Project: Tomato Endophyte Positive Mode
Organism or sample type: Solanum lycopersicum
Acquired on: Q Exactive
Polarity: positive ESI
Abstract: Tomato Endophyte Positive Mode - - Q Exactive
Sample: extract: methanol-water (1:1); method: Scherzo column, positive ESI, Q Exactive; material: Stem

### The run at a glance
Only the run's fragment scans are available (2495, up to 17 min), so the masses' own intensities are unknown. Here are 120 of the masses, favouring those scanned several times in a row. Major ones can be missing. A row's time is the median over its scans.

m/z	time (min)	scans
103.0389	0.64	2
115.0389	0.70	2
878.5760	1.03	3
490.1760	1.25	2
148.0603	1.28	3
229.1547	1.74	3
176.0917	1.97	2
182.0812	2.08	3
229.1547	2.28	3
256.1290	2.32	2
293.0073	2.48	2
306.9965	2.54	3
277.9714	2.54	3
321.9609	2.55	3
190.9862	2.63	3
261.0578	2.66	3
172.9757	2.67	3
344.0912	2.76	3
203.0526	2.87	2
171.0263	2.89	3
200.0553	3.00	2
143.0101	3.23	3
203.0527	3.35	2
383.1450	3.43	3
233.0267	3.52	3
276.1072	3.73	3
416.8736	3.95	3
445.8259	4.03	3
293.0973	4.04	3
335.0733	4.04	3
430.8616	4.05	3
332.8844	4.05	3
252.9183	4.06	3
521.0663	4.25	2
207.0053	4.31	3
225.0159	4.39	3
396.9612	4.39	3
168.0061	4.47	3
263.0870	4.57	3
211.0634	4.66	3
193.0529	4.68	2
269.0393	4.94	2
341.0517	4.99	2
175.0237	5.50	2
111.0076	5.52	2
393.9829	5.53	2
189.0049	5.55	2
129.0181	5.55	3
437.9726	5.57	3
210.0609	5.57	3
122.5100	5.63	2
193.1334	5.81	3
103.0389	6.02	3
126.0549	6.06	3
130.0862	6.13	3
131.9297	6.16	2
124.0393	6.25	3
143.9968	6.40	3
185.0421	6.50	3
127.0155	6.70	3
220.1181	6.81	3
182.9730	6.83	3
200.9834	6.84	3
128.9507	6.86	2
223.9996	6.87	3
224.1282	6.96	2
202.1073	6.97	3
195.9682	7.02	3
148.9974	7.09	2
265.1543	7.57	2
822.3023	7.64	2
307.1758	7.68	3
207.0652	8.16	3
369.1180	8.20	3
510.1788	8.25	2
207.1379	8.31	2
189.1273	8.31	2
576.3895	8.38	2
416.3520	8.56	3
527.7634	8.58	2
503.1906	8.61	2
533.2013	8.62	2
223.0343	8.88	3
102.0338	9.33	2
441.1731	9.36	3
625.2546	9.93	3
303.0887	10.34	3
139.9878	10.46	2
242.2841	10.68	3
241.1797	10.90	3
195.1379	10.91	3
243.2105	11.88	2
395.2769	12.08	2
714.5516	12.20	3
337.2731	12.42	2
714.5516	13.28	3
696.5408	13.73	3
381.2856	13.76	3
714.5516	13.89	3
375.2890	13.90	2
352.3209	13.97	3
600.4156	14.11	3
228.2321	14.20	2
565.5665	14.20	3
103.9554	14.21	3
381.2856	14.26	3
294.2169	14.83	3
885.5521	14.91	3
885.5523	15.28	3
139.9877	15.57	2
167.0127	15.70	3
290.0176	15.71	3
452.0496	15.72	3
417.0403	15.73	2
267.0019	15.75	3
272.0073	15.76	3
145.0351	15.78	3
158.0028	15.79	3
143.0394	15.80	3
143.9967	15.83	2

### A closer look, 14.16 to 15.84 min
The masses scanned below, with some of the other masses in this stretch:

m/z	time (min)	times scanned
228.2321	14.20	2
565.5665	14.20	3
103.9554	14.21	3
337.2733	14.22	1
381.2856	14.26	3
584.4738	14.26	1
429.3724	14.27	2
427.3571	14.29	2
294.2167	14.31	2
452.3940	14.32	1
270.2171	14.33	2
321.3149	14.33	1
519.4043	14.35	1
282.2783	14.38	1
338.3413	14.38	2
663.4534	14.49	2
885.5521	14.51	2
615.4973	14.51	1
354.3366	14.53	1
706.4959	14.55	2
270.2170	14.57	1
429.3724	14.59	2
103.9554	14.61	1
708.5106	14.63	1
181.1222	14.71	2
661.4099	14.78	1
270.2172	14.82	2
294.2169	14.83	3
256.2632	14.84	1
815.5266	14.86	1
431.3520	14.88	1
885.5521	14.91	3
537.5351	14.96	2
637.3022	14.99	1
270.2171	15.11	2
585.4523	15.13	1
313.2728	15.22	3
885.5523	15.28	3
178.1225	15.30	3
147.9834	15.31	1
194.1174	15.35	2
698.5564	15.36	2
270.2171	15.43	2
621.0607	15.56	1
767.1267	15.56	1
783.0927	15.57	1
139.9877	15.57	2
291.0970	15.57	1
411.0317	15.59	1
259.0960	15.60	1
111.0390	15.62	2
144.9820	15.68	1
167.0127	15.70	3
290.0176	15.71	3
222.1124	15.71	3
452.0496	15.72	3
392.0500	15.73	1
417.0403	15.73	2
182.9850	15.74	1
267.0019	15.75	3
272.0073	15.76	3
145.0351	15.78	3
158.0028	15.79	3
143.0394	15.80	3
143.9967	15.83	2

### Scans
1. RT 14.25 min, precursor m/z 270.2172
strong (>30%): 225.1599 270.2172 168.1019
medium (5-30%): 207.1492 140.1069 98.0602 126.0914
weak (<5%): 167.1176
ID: Likely formula C14H27N3O2 ([M+H]+, ion C14H28N3O2+). (p = 0.90).
Fragment ions: m/z 270.2172 C14H28N3O2+ precursor; m/z 225.1599 C12H21N2O2+ (C2H7N lost); m/z 207.1492 C12H19N2O+; m/z 168.1019 C9H14NO2+ (C5H14N2 lost); m/z 167.1176 C9H15N2O+ (C5H13NO lost); m/z 140.1069 C8H14NO+ (C6H14N2O lost); m/z 126.0914 C7H12NO+ (C7H16N2O lost); m/z 98.0602 C5H8NO+ (C9H20N2O lost)

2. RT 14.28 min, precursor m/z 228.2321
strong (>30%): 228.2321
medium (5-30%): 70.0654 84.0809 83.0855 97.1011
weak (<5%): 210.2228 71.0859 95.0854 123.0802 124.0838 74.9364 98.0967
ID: Likely formula C14H29NO ([M+H]+, ion C14H30NO+). (p = 0.97).
Fragment ions: m/z 228.2321 C14H30NO+ precursor; m/z 98.0967 C6H12N+ (C8H18O lost); m/z 97.1011 C7H13+ (C7H17NO lost); m/z 95.0854 C7H11+; m/z 84.0809 C5H10N+ (C9H20O lost); m/z 83.0855 C6H11+ (C8H19NO lost); m/z 71.0859 C5H11+ (C9H19NO lost); m/z 70.0654 C4H8N+ (C10H22O lost)
Possible structures for C14H29NO [M+H]+ (probability): N-tetradecylidenehydroxylamine, CCCCCCCCCCCCCC=NO (15%); not listed (85%)

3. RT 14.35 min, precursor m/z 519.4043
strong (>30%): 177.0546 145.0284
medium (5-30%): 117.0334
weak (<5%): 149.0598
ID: Composition C32H55O5+; not identified further. (p = 1.00). Class: Cinnamic acids and derivatives.
Fragment ions: m/z 177.0546 C10H9O3+; m/z 149.0598 C9H9O2+; m/z 145.0284 C9H5O2+; m/z 117.0334 C8H5O+

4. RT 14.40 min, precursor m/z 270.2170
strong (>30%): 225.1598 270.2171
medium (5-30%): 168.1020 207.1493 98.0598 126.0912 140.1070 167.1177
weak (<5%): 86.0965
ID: Likely formula C14H27N3O2 ([M+H]+, ion C14H28N3O2+). (p = 0.90).
Fragment ions: m/z 270.2171 C14H28N3O2+ precursor; m/z 225.1598 C12H21N2O2+ (C2H7N lost); m/z 207.1493 C12H19N2O+; m/z 168.1020 C9H14NO2+ (C5H14N2 lost); m/z 167.1177 C9H15N2O+ (C5H13NO lost); m/z 140.1070 C8H14NO+ (C6H14N2O lost); m/z 126.0912 C7H12NO+ (C7H16N2O lost); m/z 98.0598 C5H8NO+ (C9H20N2O lost)

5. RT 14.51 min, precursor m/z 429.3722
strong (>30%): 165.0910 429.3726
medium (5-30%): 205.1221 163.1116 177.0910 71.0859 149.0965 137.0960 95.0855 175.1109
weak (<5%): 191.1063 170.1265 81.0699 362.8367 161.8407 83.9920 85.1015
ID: Composition C29H49O2+; not identified further. (p = 0.98). Class: Prenol lipids.
Fragment ions: m/z 429.3726 C29H49O2+ precursor; m/z 205.1221 C13H17O2+; m/z 191.1063 C12H15O2+; m/z 177.0910 C11H13O2+; m/z 175.1109 C12H15O+; m/z 165.0910 C10H13O2+; m/z 163.1116 C11H15O+; m/z 149.0965 C10H13O+; m/z 137.0960 C9H13O+; m/z 95.0855 C7H11+; m/z 81.0699 C6H9+; m/z 71.0859 C5H11+

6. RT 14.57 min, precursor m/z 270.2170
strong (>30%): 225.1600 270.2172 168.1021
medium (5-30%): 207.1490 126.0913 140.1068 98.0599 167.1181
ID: Likely formula C14H27N3O2 ([M+H]+, ion C14H28N3O2+). (p = 0.90).
Fragment ions: m/z 270.2172 C14H28N3O2+ precursor; m/z 225.1600 C12H21N2O2+ (C2H7N lost); m/z 207.1490 C12H19N2O+; m/z 168.1021 C9H14NO2+ (C5H14N2 lost); m/z 167.1181 C9H15N2O+ (C5H13NO lost); m/z 140.1068 C8H14NO+ (C6H14N2O lost); m/z 126.0913 C7H12NO+ (C7H16N2O lost); m/z 98.0599 C5H8NO+ (C9H20N2O lost)

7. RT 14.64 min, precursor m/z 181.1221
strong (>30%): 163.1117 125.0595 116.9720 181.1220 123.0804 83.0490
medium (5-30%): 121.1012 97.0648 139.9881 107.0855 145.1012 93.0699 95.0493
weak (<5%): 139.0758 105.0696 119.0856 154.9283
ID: Likely formula C11H16O2 ([M+H]+, ion C11H17O2+). (p = 0.93).
Fragment ions: m/z 181.1220 C11H17O2+ precursor; m/z 163.1117 C11H15O+ (H2O lost); m/z 145.1012 C11H13+ (2 H2O lost); m/z 139.0758 C8H11O2+ (C3H6 lost); m/z 125.0595 C7H9O2+ (C4H8 lost); m/z 123.0804 C8H11O+ (C3H6O lost); m/z 121.1012 C9H13+ (C2H4O2 lost); m/z 107.0855 C8H11+ (C3H6O2 lost); m/z 97.0648 C6H9O+ (C5H8O lost); m/z 95.0493 C6H7O+ (C5H10O lost); m/z 93.0699 C7H9+ (C4H8O2 lost); m/z 83.0490 C5H7O+ (C6H10O lost)
Possible structures for C11H16O2 [M+H]+ (probability): 3-methyl-1-(7-oxabicyclo[2.2.1]heptan-2-yl)but-2-en-1-one, CC(C)=CC(=O)C1CC2CCC1O2 (10%); 2,2-dimethyl-5,6,7,8-tetrahydro-3H-chromen-4-one, CC1(C)CC(=O)C2=C(CCCC2)O1 (6%); CC(C)=CC(=O)CC1CCCC1=O (in silico) (3%); not listed (81%)

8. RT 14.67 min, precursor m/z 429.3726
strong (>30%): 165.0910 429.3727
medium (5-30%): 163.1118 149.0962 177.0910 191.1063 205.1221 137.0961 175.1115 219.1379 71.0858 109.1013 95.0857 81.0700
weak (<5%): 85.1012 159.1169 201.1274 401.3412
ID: Composition C29H49O2+; not identified further. (p = 0.98). Class: Prenol lipids.
Fragment ions: m/z 429.3727 C29H49O2+ precursor; m/z 219.1379 C14H19O2+; m/z 205.1221 C13H17O2+; m/z 201.1274 C14H17O+; m/z 191.1063 C12H15O2+; m/z 177.0910 C11H13O2+; m/z 175.1115 C12H15O+; m/z 165.0910 C10H13O2+; m/z 163.1118 C11H15O+; m/z 159.1169 C12H15+; m/z 149.0962 C10H13O+; m/z 137.0961 C9H13O+; m/z 109.1013 C8H13+; m/z 95.0857 C7H11+; m/z 85.1012 C6H13+; m/z 81.0700 C6H9+; m/z 71.0858 C5H11+

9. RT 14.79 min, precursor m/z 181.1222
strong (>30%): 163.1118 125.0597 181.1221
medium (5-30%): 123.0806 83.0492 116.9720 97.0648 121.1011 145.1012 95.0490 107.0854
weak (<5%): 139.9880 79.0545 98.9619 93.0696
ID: Composition C11H17O2+; not identified further. (p = 1.00).
Fragment ions: m/z 181.1221 C11H17O2+ precursor; m/z 163.1118 C11H15O+ (H2O lost); m/z 145.1012 C11H13+ (2 H2O lost); m/z 125.0597 C7H9O2+ (C4H8 lost); m/z 123.0806 C8H11O+ (C3H6O lost); m/z 121.1011 C9H13+ (C2H4O2 lost); m/z 107.0854 C8H11+ (C3H6O2 lost); m/z 97.0648 C6H9O+ (C5H8O lost); m/z 95.0490 C6H7O+ (C5H10O lost); m/z 83.0492 C5H7O+ (C6H10O lost)

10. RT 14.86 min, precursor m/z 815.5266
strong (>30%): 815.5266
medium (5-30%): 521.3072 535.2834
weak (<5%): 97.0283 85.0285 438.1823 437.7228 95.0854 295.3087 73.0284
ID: Small ions: 97.0283 C5H5O2+, 95.0854 C7H11+, 85.0285 C4H5O2+, 73.0284 C3H5O2+.

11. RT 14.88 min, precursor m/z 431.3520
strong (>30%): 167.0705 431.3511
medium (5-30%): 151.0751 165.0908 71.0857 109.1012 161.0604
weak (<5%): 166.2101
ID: Composition C28H47O3+; not identified further. (p = 0.97).
Fragment ions: m/z 431.3511 C28H47O3+ precursor; m/z 167.0705 C9H11O3+; m/z 165.0908 C10H13O2+; m/z 161.0604 C10H9O2+; m/z 151.0751 C9H11O2+; m/z 109.1012 C8H13+; m/z 71.0857 C5H11+

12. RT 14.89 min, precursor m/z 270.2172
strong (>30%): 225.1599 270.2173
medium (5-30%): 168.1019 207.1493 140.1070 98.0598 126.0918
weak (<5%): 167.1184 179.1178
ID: Likely formula C14H27N3O2 ([M+H]+, ion C14H28N3O2+). (p = 0.90).
Fragment ions: m/z 270.2173 C14H28N3O2+ precursor; m/z 225.1599 C12H21N2O2+ (C2H7N lost); m/z 207.1493 C12H19N2O+; m/z 168.1019 C9H14NO2+ (C5H14N2 lost); m/z 167.1184 C9H15N2O+ (C5H13NO lost); m/z 140.1070 C8H14NO+ (C6H14N2O lost); m/z 126.0918 C7H12NO+ (C7H16N2O lost); m/z 98.0598 C5H8NO+ (C9H20N2O lost)

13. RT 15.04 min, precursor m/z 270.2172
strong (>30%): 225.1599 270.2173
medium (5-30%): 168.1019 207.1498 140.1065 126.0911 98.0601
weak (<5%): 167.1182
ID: Likely formula C14H27N3O2 ([M+H]+, ion C14H28N3O2+). (p = 0.90).
Fragment ions: m/z 270.2173 C14H28N3O2+ precursor; m/z 225.1599 C12H21N2O2+ (C2H7N lost); m/z 207.1498 C12H19N2O+; m/z 168.1019 C9H14NO2+ (C5H14N2 lost); m/z 140.1065 C8H14NO+ (C6H14N2O lost); m/z 126.0911 C7H12NO+ (C7H16N2O lost); m/z 98.0601 C5H8NO+ (C9H20N2O lost)

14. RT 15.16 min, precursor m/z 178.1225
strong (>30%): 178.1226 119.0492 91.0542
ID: Composition C11H16NO+; not identified further. (p = 1.00).
Fragment ions: m/z 178.1226 C11H16NO+ precursor; m/z 119.0492 C8H7O+ (C3H9N lost); m/z 91.0542 C7H7+ (C4H9NO lost)
Possible structures for C11H16NO [M]+ (probability): trimethyl(phenacyl)azanium, C[N+](C)(C)CC(=O)c1ccccc1 (28%); (2-formylphenyl)methyl-trimethylazanium, C[N+](C)(C)Cc1ccccc1C=O (18%); [(E)-2-(4-hydroxyphenyl)ethenyl]-trimethylazanium, C[N+](C)(C)C=Cc1ccc(O)cc1 (13%); trimethyl-(4-methylbenzoyl)azanium, Cc1ccc(C(=O)[N+](C)(C)C)cc1 (5%); not listed (36%)

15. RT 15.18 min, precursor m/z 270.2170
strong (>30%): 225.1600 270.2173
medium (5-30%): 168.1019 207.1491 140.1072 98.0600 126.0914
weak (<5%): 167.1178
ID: Likely formula C14H27N3O2 ([M+H]+, ion C14H28N3O2+). (p = 0.90).
Fragment ions: m/z 270.2173 C14H28N3O2+ precursor; m/z 225.1600 C12H21N2O2+ (C2H7N lost); m/z 207.1491 C12H19N2O+; m/z 168.1019 C9H14NO2+ (C5H14N2 lost); m/z 140.1072 C8H14NO+ (C6H14N2O lost); m/z 126.0914 C7H12NO+ (C7H16N2O lost); m/z 98.0600 C5H8NO+ (C9H20N2O lost)

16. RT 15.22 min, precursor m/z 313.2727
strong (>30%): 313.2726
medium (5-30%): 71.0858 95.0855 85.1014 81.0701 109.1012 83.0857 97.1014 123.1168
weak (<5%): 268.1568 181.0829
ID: Composition C19H37O3+; not identified further. (p = 1.00). Class: Glycerolipids.
Fragment ions: m/z 313.2726 C19H37O3+ precursor; m/z 123.1168 C9H15+ (C10H22O3 lost); m/z 109.1012 C8H13+; m/z 97.1014 C7H13+; m/z 95.0855 C7H11+; m/z 85.1014 C6H13+; m/z 83.0857 C6H11+; m/z 81.0701 C6H9+; m/z 71.0858 C5H11+

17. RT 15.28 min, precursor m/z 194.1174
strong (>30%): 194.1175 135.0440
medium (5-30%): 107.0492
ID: Composition C11H16NO2+; not identified further. (p = 0.99).
Fragment ions: m/z 194.1175 C11H16NO2+ precursor; m/z 135.0440 C8H7O2+ (C3H9N lost); m/z 107.0492 C7H7O+ (C4H9NO lost)

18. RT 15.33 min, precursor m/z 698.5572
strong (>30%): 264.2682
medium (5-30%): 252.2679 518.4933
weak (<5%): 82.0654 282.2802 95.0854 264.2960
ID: Lipid: HexCer 18:1;O2/16:1 (C40H75NO8, [M+H]+).
Fragment ions: m/z 518.4933 C34H64NO2+ (C6H12O6 lost); m/z 282.2802 C18H36NO+; m/z 264.2682 C18H34N+; m/z 252.2679 C17H34N+; m/z 82.0654 C5H8N+

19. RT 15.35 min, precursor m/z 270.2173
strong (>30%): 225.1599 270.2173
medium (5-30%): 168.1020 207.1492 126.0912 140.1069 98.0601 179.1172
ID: Likely formula C14H27N3O2 ([M+H]+, ion C14H28N3O2+). (p = 0.90).
Fragment ions: m/z 270.2173 C14H28N3O2+ precursor; m/z 225.1599 C12H21N2O2+ (C2H7N lost); m/z 207.1492 C12H19N2O+; m/z 168.1020 C9H14NO2+ (C5H14N2 lost); m/z 140.1069 C8H14NO+ (C6H14N2O lost); m/z 126.0912 C7H12NO+ (C7H16N2O lost); m/z 98.0601 C5H8NO+ (C9H20N2O lost)

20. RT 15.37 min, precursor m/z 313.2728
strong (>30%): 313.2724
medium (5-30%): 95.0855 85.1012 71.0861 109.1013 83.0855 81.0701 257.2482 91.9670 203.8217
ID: Composition C19H37O3+; not identified further. (p = 1.00). Class: Glycerolipids.
Fragment ions: m/z 313.2724 C19H37O3+ precursor; m/z 257.2482 C16H33O2+ (C3H4O lost); m/z 109.1013 C8H13+; m/z 95.0855 C7H11+; m/z 85.1012 C6H13+; m/z 83.0855 C6H11+; m/z 81.0701 C6H9+; m/z 71.0861 C5H11+

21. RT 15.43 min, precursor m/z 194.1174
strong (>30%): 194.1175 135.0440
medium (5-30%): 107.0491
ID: Composition C11H16NO2+; not identified further. (p = 0.99).
Fragment ions: m/z 194.1175 C11H16NO2+ precursor; m/z 135.0440 C8H7O2+ (C3H9N lost); m/z 107.0491 C7H7O+ (C4H9NO lost)

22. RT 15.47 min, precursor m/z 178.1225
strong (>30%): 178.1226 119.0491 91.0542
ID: Composition C11H16NO+; not identified further. (p = 1.00).
Fragment ions: m/z 178.1226 C11H16NO+ precursor; m/z 119.0491 C8H7O+ (C3H9N lost); m/z 91.0542 C7H7+ (C4H9NO lost)
Possible structures for C11H16NO [M]+ (probability): trimethyl(phenacyl)azanium, C[N+](C)(C)CC(=O)c1ccccc1 (28%); (2-formylphenyl)methyl-trimethylazanium, C[N+](C)(C)Cc1ccccc1C=O (18%); [(E)-2-(4-hydroxyphenyl)ethenyl]-trimethylazanium, C[N+](C)(C)C=Cc1ccc(O)cc1 (13%); trimethyl-(4-methylbenzoyl)azanium, Cc1ccc(C(=O)[N+](C)(C)C)cc1 (5%); not listed (36%)

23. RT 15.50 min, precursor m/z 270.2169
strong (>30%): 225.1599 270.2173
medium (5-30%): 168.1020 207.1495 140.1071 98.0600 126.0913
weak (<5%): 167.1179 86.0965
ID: Likely formula C14H27N3O2 ([M+H]+, ion C14H28N3O2+). (p = 0.90).
Fragment ions: m/z 270.2173 C14H28N3O2+ precursor; m/z 225.1599 C12H21N2O2+ (C2H7N lost); m/z 207.1495 C12H19N2O+; m/z 168.1020 C9H14NO2+ (C5H14N2 lost); m/z 167.1179 C9H15N2O+ (C5H13NO lost); m/z 140.1071 C8H14NO+ (C6H14N2O lost); m/z 126.0913 C7H12NO+ (C7H16N2O lost); m/z 98.0600 C5H8NO+ (C9H20N2O lost)

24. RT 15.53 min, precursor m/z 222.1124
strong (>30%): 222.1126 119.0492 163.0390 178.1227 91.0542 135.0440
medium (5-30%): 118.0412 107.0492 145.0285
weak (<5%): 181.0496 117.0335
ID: Composition C12H16NO3+; not identified further. (p = 1.00).
Fragment ions: m/z 222.1126 C12H16NO3+ precursor; m/z 178.1227 C11H16NO+ (CO2 lost); m/z 163.0390 C9H7O3+ (C3H9N lost); m/z 145.0285 C9H5O2+; m/z 135.0440 C8H7O2+ (C4H9NO lost); m/z 119.0492 C8H7O+ (C4H9NO2 lost); m/z 118.0412 C8H6O+•; m/z 107.0492 C7H7O+ (C5H9NO2 lost); m/z 91.0542 C7H7+ (C5H9NO3 lost)

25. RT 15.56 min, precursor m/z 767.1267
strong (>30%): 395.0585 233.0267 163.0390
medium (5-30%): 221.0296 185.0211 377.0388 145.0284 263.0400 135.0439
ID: Composition C30H32NaO22+; not identified further. (p = 0.97). Class: Organooxygen compounds.
Fragment ions: m/z 395.0585 C15H16NaO11+; m/z 263.0400 C9H11O9+; m/z 233.0267 C6H10NaO8+; m/z 221.0296 C7H9O8+; m/z 185.0211 C9H6NaO3+; m/z 163.0390 C9H7O3+; m/z 145.0284 C9H5O2+; m/z 135.0439 C8H7O2+

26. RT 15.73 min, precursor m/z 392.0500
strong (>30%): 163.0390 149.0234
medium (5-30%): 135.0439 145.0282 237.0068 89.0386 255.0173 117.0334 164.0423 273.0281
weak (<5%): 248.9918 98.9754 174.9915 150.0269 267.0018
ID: Small ions: 89.0386 C7H5+.

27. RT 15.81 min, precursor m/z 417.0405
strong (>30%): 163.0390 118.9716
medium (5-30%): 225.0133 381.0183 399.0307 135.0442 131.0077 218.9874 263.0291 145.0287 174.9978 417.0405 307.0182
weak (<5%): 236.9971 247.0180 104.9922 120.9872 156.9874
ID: Mass differences fit H2O to 399.0307, 2 H2O to 381.0183.

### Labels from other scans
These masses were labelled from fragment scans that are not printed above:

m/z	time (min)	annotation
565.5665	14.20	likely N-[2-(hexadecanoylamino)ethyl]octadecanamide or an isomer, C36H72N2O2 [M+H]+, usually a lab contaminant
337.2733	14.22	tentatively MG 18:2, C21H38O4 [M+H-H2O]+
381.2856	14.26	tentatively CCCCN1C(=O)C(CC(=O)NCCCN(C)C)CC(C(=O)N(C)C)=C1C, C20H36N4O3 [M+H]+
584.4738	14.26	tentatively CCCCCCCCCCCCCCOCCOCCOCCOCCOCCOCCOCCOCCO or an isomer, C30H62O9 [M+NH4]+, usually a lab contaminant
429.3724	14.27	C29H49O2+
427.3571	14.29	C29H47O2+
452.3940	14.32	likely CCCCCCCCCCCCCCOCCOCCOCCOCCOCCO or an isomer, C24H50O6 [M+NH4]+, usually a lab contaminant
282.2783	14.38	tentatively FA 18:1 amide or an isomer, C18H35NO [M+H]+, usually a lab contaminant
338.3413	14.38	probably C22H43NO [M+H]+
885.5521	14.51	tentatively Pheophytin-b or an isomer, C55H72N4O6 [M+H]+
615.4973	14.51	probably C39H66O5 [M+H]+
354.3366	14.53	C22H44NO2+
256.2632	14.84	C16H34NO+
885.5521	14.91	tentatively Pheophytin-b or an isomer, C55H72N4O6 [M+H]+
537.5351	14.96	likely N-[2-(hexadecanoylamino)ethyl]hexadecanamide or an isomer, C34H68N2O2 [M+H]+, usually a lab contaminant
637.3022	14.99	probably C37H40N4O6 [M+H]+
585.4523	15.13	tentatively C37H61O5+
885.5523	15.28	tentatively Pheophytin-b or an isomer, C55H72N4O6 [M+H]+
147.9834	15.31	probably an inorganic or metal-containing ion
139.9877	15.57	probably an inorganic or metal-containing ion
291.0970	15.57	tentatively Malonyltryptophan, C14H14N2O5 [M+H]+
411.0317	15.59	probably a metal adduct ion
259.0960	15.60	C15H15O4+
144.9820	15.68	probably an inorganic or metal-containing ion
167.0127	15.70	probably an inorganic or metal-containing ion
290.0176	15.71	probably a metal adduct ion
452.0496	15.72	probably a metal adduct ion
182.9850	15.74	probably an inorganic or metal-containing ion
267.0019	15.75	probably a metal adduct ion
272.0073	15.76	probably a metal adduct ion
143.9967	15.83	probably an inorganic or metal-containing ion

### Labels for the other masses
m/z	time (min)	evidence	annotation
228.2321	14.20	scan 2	probably C14H29NO [M+H]+
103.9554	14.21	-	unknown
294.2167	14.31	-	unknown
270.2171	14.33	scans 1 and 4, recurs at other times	probably C14H27N3O2 [M+H]+ (perhaps background, or a peak's tail)
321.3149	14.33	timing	probably [M+H-NH3]+ of the molecule that gives 338.3413 (C22H43NO)
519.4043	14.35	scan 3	C32H55O5+
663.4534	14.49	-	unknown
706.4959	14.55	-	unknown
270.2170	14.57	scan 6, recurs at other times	probably C14H27N3O2 [M+H]+ (perhaps background, or a peak's tail)
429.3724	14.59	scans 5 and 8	C29H49O2+
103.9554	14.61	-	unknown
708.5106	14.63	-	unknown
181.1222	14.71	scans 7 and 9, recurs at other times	probably C11H16O2 [M+H]+ (perhaps background, or a peak's tail)
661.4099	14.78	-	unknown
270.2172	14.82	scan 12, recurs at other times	probably C14H27N3O2 [M+H]+ (perhaps background, or a peak's tail)
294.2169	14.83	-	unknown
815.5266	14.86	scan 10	unknown
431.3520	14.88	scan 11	C28H47O3+
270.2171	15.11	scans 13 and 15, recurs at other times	probably C14H27N3O2 [M+H]+ (perhaps background, or a peak's tail)
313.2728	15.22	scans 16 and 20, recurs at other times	C19H37O3+ (perhaps background, or a peak's tail)
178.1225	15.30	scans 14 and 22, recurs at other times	C11H16NO+ (perhaps background, or a peak's tail)
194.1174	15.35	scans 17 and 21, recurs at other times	C11H16NO2+ (perhaps background, or a peak's tail)
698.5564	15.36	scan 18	HexCer 18:1;O2/16:1, C40H75NO8 [M+H]+
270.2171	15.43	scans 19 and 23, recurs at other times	probably C14H27N3O2 [M+H]+ (perhaps background, or a peak's tail)
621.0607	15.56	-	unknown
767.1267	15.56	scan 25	C30H32NaO22+
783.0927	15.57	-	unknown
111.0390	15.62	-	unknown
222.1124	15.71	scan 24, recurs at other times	C12H16NO3+ (perhaps background, or a peak's tail)
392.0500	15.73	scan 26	unknown
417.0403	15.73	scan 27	unknown
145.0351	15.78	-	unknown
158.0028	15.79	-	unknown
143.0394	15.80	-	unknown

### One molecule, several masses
- At 14.38 min, 2 masses probably come from one molecule, C22H43NO: 338.3413 [M+H]+ and 321.3149 [M+H-NH3]+.